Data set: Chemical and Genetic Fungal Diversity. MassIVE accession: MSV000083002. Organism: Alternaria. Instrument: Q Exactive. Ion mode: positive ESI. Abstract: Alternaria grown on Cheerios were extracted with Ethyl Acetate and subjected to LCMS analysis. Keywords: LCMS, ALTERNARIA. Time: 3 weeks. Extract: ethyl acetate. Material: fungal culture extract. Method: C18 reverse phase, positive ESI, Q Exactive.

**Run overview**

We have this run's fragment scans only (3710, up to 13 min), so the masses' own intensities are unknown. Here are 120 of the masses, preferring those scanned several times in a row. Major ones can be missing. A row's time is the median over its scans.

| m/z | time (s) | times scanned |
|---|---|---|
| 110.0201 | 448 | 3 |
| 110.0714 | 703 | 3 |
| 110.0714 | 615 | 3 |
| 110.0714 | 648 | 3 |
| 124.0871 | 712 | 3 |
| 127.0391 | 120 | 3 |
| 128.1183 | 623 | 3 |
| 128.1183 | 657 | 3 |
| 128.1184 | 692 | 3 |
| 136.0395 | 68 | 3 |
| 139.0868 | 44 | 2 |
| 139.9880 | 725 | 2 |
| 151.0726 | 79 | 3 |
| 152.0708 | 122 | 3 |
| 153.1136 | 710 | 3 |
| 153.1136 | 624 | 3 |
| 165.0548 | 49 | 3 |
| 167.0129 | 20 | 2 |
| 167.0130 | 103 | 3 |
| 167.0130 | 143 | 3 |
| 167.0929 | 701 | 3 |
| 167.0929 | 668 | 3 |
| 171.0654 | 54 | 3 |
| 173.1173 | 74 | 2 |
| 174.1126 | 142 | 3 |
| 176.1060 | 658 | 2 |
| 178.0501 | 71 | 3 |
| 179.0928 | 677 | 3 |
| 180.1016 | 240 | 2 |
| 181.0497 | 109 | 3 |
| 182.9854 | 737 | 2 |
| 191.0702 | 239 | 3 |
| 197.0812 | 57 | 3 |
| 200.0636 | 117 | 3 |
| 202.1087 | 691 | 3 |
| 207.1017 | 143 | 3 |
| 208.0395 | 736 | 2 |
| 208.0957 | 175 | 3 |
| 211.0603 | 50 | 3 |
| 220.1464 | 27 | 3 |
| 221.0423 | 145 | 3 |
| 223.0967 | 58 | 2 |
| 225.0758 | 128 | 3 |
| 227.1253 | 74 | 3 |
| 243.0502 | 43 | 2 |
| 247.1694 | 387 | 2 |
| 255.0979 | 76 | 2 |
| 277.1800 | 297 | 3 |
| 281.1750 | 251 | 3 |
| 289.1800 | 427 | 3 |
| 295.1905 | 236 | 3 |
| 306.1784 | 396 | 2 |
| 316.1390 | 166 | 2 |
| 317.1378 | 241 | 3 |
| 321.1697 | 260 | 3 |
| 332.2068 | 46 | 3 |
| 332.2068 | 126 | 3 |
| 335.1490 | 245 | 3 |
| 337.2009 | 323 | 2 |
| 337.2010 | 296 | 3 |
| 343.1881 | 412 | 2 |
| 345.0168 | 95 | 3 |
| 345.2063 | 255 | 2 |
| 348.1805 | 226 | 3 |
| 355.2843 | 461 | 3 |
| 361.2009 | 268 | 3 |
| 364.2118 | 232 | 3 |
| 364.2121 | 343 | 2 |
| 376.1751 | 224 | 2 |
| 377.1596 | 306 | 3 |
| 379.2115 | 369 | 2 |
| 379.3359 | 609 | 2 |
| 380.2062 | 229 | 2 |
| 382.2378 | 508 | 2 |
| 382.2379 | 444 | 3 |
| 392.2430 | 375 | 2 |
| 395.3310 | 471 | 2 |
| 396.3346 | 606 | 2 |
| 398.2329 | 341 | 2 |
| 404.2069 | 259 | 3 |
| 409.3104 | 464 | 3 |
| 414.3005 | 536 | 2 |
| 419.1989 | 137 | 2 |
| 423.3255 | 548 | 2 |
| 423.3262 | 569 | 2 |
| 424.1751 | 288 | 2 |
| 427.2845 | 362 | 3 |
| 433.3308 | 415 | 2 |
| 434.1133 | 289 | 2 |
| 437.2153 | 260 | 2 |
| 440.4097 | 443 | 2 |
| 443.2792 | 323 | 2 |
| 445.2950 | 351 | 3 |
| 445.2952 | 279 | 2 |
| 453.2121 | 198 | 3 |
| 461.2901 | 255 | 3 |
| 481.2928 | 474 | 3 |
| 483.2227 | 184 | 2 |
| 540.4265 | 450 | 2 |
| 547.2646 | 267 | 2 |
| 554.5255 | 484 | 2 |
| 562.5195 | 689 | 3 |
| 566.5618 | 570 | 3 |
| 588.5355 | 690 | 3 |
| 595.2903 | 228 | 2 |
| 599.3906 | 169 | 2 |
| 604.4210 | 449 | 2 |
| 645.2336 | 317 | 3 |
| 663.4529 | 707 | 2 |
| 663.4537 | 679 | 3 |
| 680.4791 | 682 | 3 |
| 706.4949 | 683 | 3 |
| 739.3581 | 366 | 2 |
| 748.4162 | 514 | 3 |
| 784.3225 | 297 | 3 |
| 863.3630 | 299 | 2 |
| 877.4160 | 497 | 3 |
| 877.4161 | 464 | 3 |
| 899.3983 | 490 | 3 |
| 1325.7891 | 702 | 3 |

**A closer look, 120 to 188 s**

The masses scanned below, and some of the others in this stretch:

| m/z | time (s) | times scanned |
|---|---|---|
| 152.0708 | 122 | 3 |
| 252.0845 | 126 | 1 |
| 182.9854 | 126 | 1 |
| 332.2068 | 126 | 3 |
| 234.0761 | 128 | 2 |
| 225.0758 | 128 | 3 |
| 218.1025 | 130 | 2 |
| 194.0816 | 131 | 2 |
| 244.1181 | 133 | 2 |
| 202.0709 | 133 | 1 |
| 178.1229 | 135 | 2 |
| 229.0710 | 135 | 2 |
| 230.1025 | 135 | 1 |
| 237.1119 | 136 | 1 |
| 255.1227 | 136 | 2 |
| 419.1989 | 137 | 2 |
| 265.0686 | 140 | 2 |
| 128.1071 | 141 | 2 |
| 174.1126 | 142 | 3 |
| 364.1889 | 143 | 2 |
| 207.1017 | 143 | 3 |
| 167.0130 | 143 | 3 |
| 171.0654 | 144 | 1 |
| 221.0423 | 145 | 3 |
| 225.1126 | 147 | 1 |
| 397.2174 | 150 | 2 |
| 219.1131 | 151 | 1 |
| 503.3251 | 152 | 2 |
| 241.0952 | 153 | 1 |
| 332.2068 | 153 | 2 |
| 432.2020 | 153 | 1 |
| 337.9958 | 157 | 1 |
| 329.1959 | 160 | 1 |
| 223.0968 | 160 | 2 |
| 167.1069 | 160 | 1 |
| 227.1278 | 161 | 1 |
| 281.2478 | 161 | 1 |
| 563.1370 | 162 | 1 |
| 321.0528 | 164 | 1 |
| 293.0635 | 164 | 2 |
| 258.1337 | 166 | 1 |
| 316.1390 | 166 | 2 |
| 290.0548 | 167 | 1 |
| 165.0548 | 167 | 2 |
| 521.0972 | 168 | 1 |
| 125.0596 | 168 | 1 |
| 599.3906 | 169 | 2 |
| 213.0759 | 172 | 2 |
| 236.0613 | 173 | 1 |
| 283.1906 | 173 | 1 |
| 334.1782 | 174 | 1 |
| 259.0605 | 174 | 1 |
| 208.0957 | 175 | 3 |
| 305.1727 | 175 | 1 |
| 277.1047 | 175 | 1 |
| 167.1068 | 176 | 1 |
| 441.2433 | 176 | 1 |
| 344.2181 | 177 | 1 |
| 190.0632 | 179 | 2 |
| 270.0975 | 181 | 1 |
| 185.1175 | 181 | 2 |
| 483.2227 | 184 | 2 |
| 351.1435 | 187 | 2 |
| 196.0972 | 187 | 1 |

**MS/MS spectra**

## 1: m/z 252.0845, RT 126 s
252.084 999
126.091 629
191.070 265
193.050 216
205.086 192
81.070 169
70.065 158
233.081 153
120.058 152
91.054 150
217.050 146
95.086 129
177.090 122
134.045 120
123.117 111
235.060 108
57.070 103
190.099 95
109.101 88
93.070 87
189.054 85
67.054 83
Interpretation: Ion formula C10H15NNaO5+; adduct and structure open. Another ion of the same compound would help confirm this.
Peak assignments: m/z 57.070 C4H9+ loss of C6H6NNaO5; m/z 67.054 C5H7+ loss of C5H8NNaO5; m/z 70.065 C4H8N+ loss of C6H7NaO5; m/z 81.070 C6H9+ loss of C4H6NNaO5; m/z 91.054 C7H7+ loss of C3H8NNaO5; m/z 93.070 C7H9+ loss of C3H6NNaO5; m/z 95.086 C7H11+ loss of C3H4NNaO5; m/z 109.101 C8H13+ loss of C2H2NNaO5; m/z 120.058 C8H8O+•; m/z 126.091 C7H12NO+ loss of C3H3NaO4; m/z 134.045 C4H8NO4+ loss of C6H7NaO; m/z 193.050 C10H9O4+; m/z 252.084 C10H15NNaO5+ (precursor)

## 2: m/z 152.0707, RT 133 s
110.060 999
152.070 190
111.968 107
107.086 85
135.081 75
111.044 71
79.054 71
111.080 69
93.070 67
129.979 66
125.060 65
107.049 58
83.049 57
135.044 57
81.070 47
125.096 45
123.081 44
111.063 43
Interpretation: [M+H]+ of C8H9NO2; best candidate, uncertain: Acetaminophen, CC(=O)Nc1ccc(O)cc1.
Ranked candidates for C8H9NO2 [M+H]+: Acetaminophen, CC(=O)Nc1ccc(O)cc1: 50%; 3-Acetamidophenol, CC(=O)Nc1cccc(O)c1: 13%; N-(6-oxocyclohexa-1,4-dien-1-yl)acetamide, CC(=O)NC1=CCC=CC1=O: 3%; not listed: 34%
Peak assignments: m/z 79.054 C6H7+ loss of C2H3NO2; m/z 81.070 C6H9+ loss of C2HNO2; m/z 83.049 C5H7O+ loss of C3H3NO; m/z 93.070 C7H9+ loss of CHNO2; m/z 107.049 C7H7O+ loss of CH3NO; m/z 110.060 C6H8NO+ loss of C2H2O; m/z 111.044 C6H7O2+ loss of C2H3N; m/z 125.060 C7H9O2+ loss of HCN; m/z 135.044 C8H7O2+ loss of NH3; m/z 152.070 C8H10NO2+ (precursor)

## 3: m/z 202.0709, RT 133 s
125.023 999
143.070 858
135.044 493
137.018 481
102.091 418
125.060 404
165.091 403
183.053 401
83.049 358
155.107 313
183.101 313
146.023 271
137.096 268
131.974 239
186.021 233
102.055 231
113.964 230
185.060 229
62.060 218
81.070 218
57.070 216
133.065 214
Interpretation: Best ion formula, uncertain: C8H12NO5+. A better scan would help confirm this.

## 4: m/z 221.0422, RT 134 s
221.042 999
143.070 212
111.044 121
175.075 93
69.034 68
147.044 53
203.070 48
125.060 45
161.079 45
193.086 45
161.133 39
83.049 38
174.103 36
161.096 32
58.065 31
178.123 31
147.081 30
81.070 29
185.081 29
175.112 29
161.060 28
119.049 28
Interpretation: Best ion formula, uncertain: C9H10NaO5+. A better scan would help confirm this.

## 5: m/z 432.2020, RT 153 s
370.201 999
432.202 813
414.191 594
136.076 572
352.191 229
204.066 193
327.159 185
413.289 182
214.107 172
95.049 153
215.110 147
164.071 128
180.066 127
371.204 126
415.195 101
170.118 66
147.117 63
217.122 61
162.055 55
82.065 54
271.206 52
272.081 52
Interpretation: Ion formula C23H30NO7+; adduct and structure open.
Peak assignments: m/z 82.065 C5H8N+; m/z 95.049 C6H7O+; m/z 136.076 C8H10NO+; m/z 147.117 C11H15+; m/z 162.055 C9H8NO2+; m/z 164.071 C9H10NO2+; m/z 170.118 C9H16NO2+; m/z 180.066 C9H10NO3+; m/z 204.066 C11H10NO3+; m/z 214.107 C10H16NO4+; m/z 217.122 C14H17O2+; m/z 271.206 C19H27O+ loss of C4H3NO6; m/z 327.159 C20H23O4+ loss of C3H7NO3; m/z 352.191 C22H26NO3+ loss of CH4O4; m/z 370.201 C22H28NO4+ loss of CH2O3; m/z 414.191 C23H28NO6+ loss of H2O; m/z 432.202 C23H30NO7+ (precursor)

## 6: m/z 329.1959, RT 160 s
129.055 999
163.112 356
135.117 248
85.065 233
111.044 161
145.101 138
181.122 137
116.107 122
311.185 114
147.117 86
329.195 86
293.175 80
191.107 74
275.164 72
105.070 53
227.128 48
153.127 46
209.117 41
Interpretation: Ion formula C17H29O6+; adduct and structure open.
Peak assignments: m/z 85.065 C5H9O+; m/z 105.070 C8H9+; m/z 111.044 C6H7O2+; m/z 129.055 C6H9O3+; m/z 135.117 C10H15+ loss of C7H14O6; m/z 145.101 C11H13+; m/z 147.117 C11H15+ loss of C6H14O6; m/z 153.127 C10H17O+ loss of C7H12O5; m/z 163.112 C11H15O+ loss of C6H14O5; m/z 181.122 C11H17O2+ loss of C6H12O4; m/z 209.117 C12H17O3+ loss of C5H12O3; m/z 227.128 C12H19O4+ loss of C5H10O2; m/z 275.164 C17H23O3+ loss of 3 H2O; m/z 293.175 C17H25O4+ loss of 2 H2O; m/z 311.185 C17H27O5+ loss of H2O; m/z 329.195 C17H29O6+ (precursor)

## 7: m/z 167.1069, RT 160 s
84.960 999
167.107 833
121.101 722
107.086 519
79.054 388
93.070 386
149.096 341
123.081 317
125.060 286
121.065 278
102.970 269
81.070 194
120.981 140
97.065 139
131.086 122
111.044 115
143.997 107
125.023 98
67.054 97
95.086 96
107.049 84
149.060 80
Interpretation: Ion formula C10H15O2+; adduct and structure open.
Peak assignments: m/z 67.054 C5H7+ loss of C5H8O2; m/z 79.054 C6H7+ loss of C4H8O2; m/z 81.070 C6H9+ loss of C4H6O2; m/z 93.070 C7H9+ loss of C3H6O2; m/z 95.086 C7H11+ loss of C3H4O2; m/z 97.065 C6H9O+ loss of C4H6O; m/z 107.049 C7H7O+ loss of C3H8O; m/z 107.086 C8H11+ loss of C2H4O2; m/z 111.044 C6H7O2+ loss of C4H8; m/z 121.065 C8H9O+ loss of C2H6O; m/z 121.101 C9H13+ loss of CH2O2; m/z 123.081 C8H11O+ loss of C2H4O; m/z 125.060 C7H9O2+ loss of C3H6; m/z 131.086 C10H11+ loss of 2 H2O; m/z 149.096 C10H13O+ loss of H2O; m/z 167.107 C10H15O2+ (precursor)

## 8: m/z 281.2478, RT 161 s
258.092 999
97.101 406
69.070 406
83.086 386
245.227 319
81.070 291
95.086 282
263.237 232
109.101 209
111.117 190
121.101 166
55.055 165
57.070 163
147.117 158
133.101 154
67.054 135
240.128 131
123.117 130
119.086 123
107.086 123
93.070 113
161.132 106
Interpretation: Ion formula C18H33O2+; adduct and structure open. Likely class: Fatty Acyls.
Peak assignments: m/z 55.055 C4H7+; m/z 57.070 C4H9+; m/z 67.054 C5H7+; m/z 69.070 C5H9+; m/z 81.070 C6H9+; m/z 83.086 C6H11+ loss of C12H22O2; m/z 93.070 C7H9+ loss of C11H24O2; m/z 95.086 C7H11+ loss of C11H22O2; m/z 97.101 C7H13+ loss of C11H20O2; m/z 107.086 C8H11+ loss of C10H22O2; m/z 109.101 C8H13+ loss of C10H20O2; m/z 111.117 C8H15+ loss of C10H18O2; m/z 119.086 C9H11+; m/z 121.101 C9H13+ loss of C9H20O2; m/z 123.117 C9H15+ loss of C9H18O2; m/z 133.101 C10H13+; m/z 147.117 C11H15+; m/z 245.227 C18H29+ loss of 2 H2O; m/z 263.237 C18H31O+ loss of H2O

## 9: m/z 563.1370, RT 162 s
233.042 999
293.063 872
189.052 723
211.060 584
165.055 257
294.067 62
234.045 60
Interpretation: Ion formula C24H28NaO14+; adduct and structure open.
Peak assignments: m/z 165.055 C9H9O3+; m/z 189.052 C9H10NaO3+; m/z 211.060 C10H11O5+; m/z 233.042 C10H10NaO5+; m/z 293.063 C12H14NaO7+

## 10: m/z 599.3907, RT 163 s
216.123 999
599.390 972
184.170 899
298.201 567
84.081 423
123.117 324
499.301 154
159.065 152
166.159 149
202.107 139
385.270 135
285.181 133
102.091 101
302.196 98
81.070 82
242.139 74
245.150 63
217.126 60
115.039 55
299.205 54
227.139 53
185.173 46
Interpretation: Best ion formula, uncertain: C31H55N2O9+.
Peak assignments: m/z 81.070 C6H9+; m/z 84.081 C5H10N+; m/z 102.091 C5H12NO+; m/z 115.039 C5H7O3+; m/z 123.117 C9H15+; m/z 159.065 C7H11O4+; m/z 166.159 C11H20N+; m/z 184.170 C11H22NO+; m/z 202.107 C9H16NO4+; m/z 216.123 C10H18NO4+; m/z 227.139 C11H19N2O3+; m/z 242.139 C12H20NO4+; m/z 245.150 C11H21N2O4+; m/z 285.181 C14H25N2O4+; m/z 298.201 C16H28NO4+; m/z 302.196 C15H28NO5+; m/z 385.270 C20H37N2O5+; m/z 499.301 C25H43N2O8+ loss of C6H12O; m/z 599.390 C31H55N2O9+ (precursor)

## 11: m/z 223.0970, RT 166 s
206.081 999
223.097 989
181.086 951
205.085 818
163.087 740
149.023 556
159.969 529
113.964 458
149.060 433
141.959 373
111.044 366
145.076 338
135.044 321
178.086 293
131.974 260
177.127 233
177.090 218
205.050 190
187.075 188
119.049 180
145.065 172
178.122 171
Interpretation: Likely formula C12H14O4 ([M+H]+, ion C12H15O4+).

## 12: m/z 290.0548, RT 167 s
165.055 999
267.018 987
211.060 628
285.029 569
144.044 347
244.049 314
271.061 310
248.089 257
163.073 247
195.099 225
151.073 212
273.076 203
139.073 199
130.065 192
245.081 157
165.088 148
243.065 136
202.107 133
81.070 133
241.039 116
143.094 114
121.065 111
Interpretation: Precursor loses CH2O2 to 244.049. Small ions: 81.070 C6H9+.

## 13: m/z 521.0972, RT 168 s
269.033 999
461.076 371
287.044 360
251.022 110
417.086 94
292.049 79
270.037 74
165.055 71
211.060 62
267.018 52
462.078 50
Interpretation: Precursor loses C2H4O2 to 461.076. Formula candidates: C21H21N4O10S+ 0.16.

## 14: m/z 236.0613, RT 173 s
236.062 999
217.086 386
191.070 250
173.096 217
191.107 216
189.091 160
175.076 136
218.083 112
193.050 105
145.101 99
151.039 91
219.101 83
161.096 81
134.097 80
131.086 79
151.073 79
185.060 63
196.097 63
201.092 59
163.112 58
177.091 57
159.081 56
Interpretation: Unassigned.

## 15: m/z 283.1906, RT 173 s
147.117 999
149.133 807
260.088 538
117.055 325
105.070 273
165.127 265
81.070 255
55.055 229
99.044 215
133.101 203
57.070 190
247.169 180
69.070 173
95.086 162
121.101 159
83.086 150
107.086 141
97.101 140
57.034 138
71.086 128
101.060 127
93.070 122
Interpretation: Likely formula C16H26O4 ([M+H]+, ion C16H27O4+).
Peak assignments: m/z 55.055 C4H7+; m/z 57.034 C3H5O+; m/z 57.070 C4H9+; m/z 69.070 C5H9+; m/z 71.086 C5H11+; m/z 81.070 C6H9+; m/z 83.086 C6H11+; m/z 93.070 C7H9+ loss of C9H18O4; m/z 95.086 C7H11+ loss of C9H16O4; m/z 97.101 C7H13+ loss of C9H14O4; m/z 99.044 C5H7O2+ loss of C11H20O2; m/z 101.060 C5H9O2+ loss of C11H18O2; m/z 105.070 C8H9+ loss of C8H18O4; m/z 107.086 C8H11+ loss of C8H16O4; m/z 117.055 C5H9O3+ loss of C11H18O; m/z 121.101 C9H13+ loss of C7H14O4; m/z 133.101 C10H13+ loss of C6H14O4; m/z 147.117 C11H15+ loss of C5H12O4; m/z 149.133 C11H17+ loss of C5H10O4; m/z 165.127 C11H17O+ loss of C5H10O3; m/z 247.169 C16H23O2+ loss of 2 H2O

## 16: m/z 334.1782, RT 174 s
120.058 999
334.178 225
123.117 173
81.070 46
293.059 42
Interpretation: Likely formula C16H28ClNO4 ([M+H]+, ion C16H29ClNO4+).
Ranked candidates for C16H28ClNO4 [M+H]+: CC1(C)CC(OC(=O)CCCC(=O)O)CC(C)(C)N1CCCl (in silico): 14%; not listed: 86%
Peak assignments: m/z 81.070 C6H9+; m/z 120.058 C5H11ClN+; m/z 123.117 C9H15+; m/z 334.178 C16H29ClNO4+ (precursor)

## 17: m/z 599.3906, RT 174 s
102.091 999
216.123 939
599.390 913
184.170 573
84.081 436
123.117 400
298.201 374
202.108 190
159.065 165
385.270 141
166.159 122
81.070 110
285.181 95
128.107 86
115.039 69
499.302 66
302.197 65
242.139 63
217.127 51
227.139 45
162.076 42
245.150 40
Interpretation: Formula candidates: C31H55N2O9+ 0.66. Under C31H55N2O9+: assigned ions: 499.302 C25H43N2O8+, 385.270 C20H37N2O5+, 302.197 C15H28NO5+, 298.201 C16H28NO4+, 285.181 C14H25N2O4+, 245.150 C11H21N2O4+, 242.139 C12H20NO4+, 227.139 C11H19N2O3+, 216.123 C10H18NO4+, 202.108 C9H16NO4+, 184.170 C11H22NO+, 166.159 C11H20N+, 162.076 C6H12NO4+, 159.065 C7H11O4+, 128.107 C7H14NO+, 123.117 C9H15+, 115.039 C5H7O3+, 102.091 C5H12NO+, 84.081 C5H10N+, 81.070 C6H9+.

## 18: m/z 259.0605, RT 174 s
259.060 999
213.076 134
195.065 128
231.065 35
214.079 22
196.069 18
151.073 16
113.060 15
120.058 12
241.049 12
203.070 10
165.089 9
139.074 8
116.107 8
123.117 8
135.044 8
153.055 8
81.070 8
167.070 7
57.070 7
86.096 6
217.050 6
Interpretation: Best ion formula, uncertain: C14H11O5+. A better scan would help confirm this.

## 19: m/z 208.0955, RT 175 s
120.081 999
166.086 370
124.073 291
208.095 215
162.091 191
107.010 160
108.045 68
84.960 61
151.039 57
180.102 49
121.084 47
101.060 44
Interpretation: Small ions: 166.086 C9H12NO2+, 120.081 C8H10N+, 108.045 C6H6NO+. Possible markers: 120.081 (phenylalanine immonium).

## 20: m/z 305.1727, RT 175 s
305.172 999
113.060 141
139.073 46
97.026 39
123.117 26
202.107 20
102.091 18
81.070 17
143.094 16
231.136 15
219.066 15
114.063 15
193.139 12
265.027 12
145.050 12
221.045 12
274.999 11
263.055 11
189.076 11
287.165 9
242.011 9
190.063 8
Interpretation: Best ion formula, uncertain: C16H26NaO4+. Another ion of the same compound would help confirm this.
Peak assignments: m/z 81.070 C6H9+; m/z 97.026 C3H6NaO2+; m/z 113.060 C6H9O2+ loss of C10H17NaO2; m/z 123.117 C9H15+ loss of C7H11NaO4; m/z 139.073 C6H12NaO2+ loss of C10H14O2; m/z 145.050 C6H9O4+ loss of C10H17Na; m/z 231.136 C13H20NaO2+ loss of C3H6O2; m/z 305.172 C16H26NaO4+ (precursor)

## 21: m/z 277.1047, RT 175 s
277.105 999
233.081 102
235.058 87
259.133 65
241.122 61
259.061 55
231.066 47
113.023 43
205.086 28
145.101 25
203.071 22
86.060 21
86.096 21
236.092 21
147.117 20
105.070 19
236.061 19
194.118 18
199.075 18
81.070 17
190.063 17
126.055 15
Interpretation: Precursor loses C3H6 to 235.058. Small ions: 147.117 C11H15+, 145.101 C11H13+, 126.055 C6H8NO2+, 113.023 C5H5O3+, 105.070 C8H9+, 86.096 C5H12N+, 86.060 C4H8NO+, 81.070 C6H9+. Possible markers: 86.096 (leucine or isoleucine immonium).

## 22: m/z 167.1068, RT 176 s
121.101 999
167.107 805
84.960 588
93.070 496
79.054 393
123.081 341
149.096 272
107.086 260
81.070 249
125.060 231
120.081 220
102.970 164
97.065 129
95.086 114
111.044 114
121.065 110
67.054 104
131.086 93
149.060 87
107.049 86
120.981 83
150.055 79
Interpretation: Precursor loses H2O to 149.096, C3H6 to 125.060, CH2O2 to 121.101, C2H4O2 to 107.086. Small ions: 149.096 C10H13O+, 125.060 C7H9O2+, 123.081 C8H11O+, 121.101 C9H13+, 121.065 C8H9O+, 120.081 C8H10N+, 111.044 C6H7O2+, 107.086 C8H11+, 107.049 C7H7O+, 97.065 C6H9O+, 95.086 C7H11+, 93.070 C7H9+, 81.070 C6H9+, 79.054 C6H7+, 67.054 C5H7+. Possible markers: 120.081 (phenylalanine immonium).

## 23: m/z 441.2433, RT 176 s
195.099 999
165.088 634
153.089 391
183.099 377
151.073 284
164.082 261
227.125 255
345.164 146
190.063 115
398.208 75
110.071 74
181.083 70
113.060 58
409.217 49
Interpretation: Small ions: 113.060 C6H9O2+, 110.071 C5H8N3+.

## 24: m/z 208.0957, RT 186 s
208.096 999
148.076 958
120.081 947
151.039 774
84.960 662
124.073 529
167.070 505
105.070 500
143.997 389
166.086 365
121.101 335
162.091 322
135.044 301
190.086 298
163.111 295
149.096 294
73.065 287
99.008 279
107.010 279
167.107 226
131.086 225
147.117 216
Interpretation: Best ion formula, uncertain: C11H14NO3+.
Peak assignments: m/z 73.065 C4H9O+ loss of C7H5NO2; m/z 99.008 C4H3O3+ loss of C7H11N; m/z 105.070 C8H9+ loss of C3H5NO3; m/z 120.081 C8H10N+ loss of C3H4O3; m/z 121.101 C9H13+ loss of C2HNO3; m/z 131.086 C10H11+ loss of CH3NO3; m/z 135.044 C8H7O2+ loss of C3H7NO; m/z 148.076 C9H10NO+ loss of C2H4O2; m/z 149.096 C10H13O+ loss of CHNO2; m/z 151.039 C8H7O3+ loss of C3H7N; m/z 162.091 C10H12NO+ loss of CH2O2; m/z 166.086 C9H12NO2+ loss of C2H2O; m/z 167.070 C9H11O3+ loss of C2H3N; m/z 190.086 C11H12NO2+ loss of H2O; m/z 208.096 C11H14NO3+ (precursor)

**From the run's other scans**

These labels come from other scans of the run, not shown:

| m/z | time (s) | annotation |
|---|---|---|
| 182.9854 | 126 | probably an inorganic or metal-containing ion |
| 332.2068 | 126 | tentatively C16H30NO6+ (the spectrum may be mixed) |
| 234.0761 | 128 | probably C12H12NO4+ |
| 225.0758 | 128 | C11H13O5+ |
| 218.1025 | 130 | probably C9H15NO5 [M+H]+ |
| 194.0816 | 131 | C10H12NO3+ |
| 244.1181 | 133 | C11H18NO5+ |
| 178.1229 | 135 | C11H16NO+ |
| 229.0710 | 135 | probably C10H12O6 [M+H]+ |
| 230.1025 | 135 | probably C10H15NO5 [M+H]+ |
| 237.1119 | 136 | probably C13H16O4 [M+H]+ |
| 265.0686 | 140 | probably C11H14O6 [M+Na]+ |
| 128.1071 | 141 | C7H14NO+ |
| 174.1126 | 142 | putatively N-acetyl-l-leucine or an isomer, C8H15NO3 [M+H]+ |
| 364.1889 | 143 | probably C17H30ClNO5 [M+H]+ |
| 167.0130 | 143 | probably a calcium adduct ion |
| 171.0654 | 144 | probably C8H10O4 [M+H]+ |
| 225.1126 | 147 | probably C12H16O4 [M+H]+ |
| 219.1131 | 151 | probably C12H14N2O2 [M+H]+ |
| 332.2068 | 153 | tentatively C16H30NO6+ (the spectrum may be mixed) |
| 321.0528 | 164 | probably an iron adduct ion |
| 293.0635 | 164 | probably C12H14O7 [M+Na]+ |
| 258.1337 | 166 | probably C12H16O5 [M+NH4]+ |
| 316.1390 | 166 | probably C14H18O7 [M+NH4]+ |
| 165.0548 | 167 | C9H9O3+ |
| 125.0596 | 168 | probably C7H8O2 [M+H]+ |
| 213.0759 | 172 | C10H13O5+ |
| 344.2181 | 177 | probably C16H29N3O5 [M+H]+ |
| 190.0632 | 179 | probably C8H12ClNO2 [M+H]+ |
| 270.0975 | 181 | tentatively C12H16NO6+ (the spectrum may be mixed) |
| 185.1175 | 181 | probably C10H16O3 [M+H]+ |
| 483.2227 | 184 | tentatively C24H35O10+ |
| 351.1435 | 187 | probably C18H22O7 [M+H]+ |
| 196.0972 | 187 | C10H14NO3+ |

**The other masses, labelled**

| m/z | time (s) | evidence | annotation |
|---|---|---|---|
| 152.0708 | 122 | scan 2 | tentatively Acetaminophen, C8H9NO2 [M+H]+ |
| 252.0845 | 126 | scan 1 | probably C10H15NNaO5+ |
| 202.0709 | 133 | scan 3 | tentatively C8H12NO5+ |
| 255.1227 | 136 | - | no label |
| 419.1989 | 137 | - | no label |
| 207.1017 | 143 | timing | probably [M+H-H2O]+ of the molecule that gives 225.1126 (C12H16O4) |
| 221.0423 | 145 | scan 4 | tentatively C9H10NaO5+ |
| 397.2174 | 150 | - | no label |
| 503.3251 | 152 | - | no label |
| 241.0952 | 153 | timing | probably [M+Na]+ of the molecule that gives 219.1131 (C12H14N2O2) |
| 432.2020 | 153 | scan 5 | C23H30NO7+ |
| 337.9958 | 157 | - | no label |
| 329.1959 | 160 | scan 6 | C17H29O6+ |
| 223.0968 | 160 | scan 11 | probably C12H14O4 [M+H]+ |
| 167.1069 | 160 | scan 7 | C10H15O2+ |
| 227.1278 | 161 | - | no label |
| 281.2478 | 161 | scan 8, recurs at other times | C18H33O2+ (perhaps background, or a peak's tail) |
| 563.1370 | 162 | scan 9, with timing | probably [2M+Na]+ of the molecule that gives 293.0635 (C12H14O7) |
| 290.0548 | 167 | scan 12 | no label |
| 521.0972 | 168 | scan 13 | no label |
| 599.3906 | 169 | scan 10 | tentatively C31H55N2O9+ |
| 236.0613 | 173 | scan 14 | no label |
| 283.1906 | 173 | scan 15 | probably C16H26O4 [M+H]+ |
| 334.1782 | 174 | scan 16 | probably C16H28ClNO4 [M+H]+ |
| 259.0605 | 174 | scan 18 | tentatively C14H11O5+ |
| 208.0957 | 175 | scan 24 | tentatively C11H14NO3+ |
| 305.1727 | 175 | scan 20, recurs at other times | tentatively C16H26NaO4+ (perhaps background, or a peak's tail) |
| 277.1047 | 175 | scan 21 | no label |
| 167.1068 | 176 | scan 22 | no label |
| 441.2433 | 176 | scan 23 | no label |

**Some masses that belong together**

- At 147 s, 2 masses probably come from one molecule, C12H16O4: 225.1126 [M+H]+ and 207.1017 [M+H-H2O]+.
- At 151 s, 2 masses probably come from one molecule, C12H14N2O2: 219.1131 [M+H]+ and 241.0952 [M+Na]+.
- At 164 s, 2 masses probably come from one molecule, C12H14O7: 293.0635 [M+Na]+ and 563.1370 [2M+Na]+.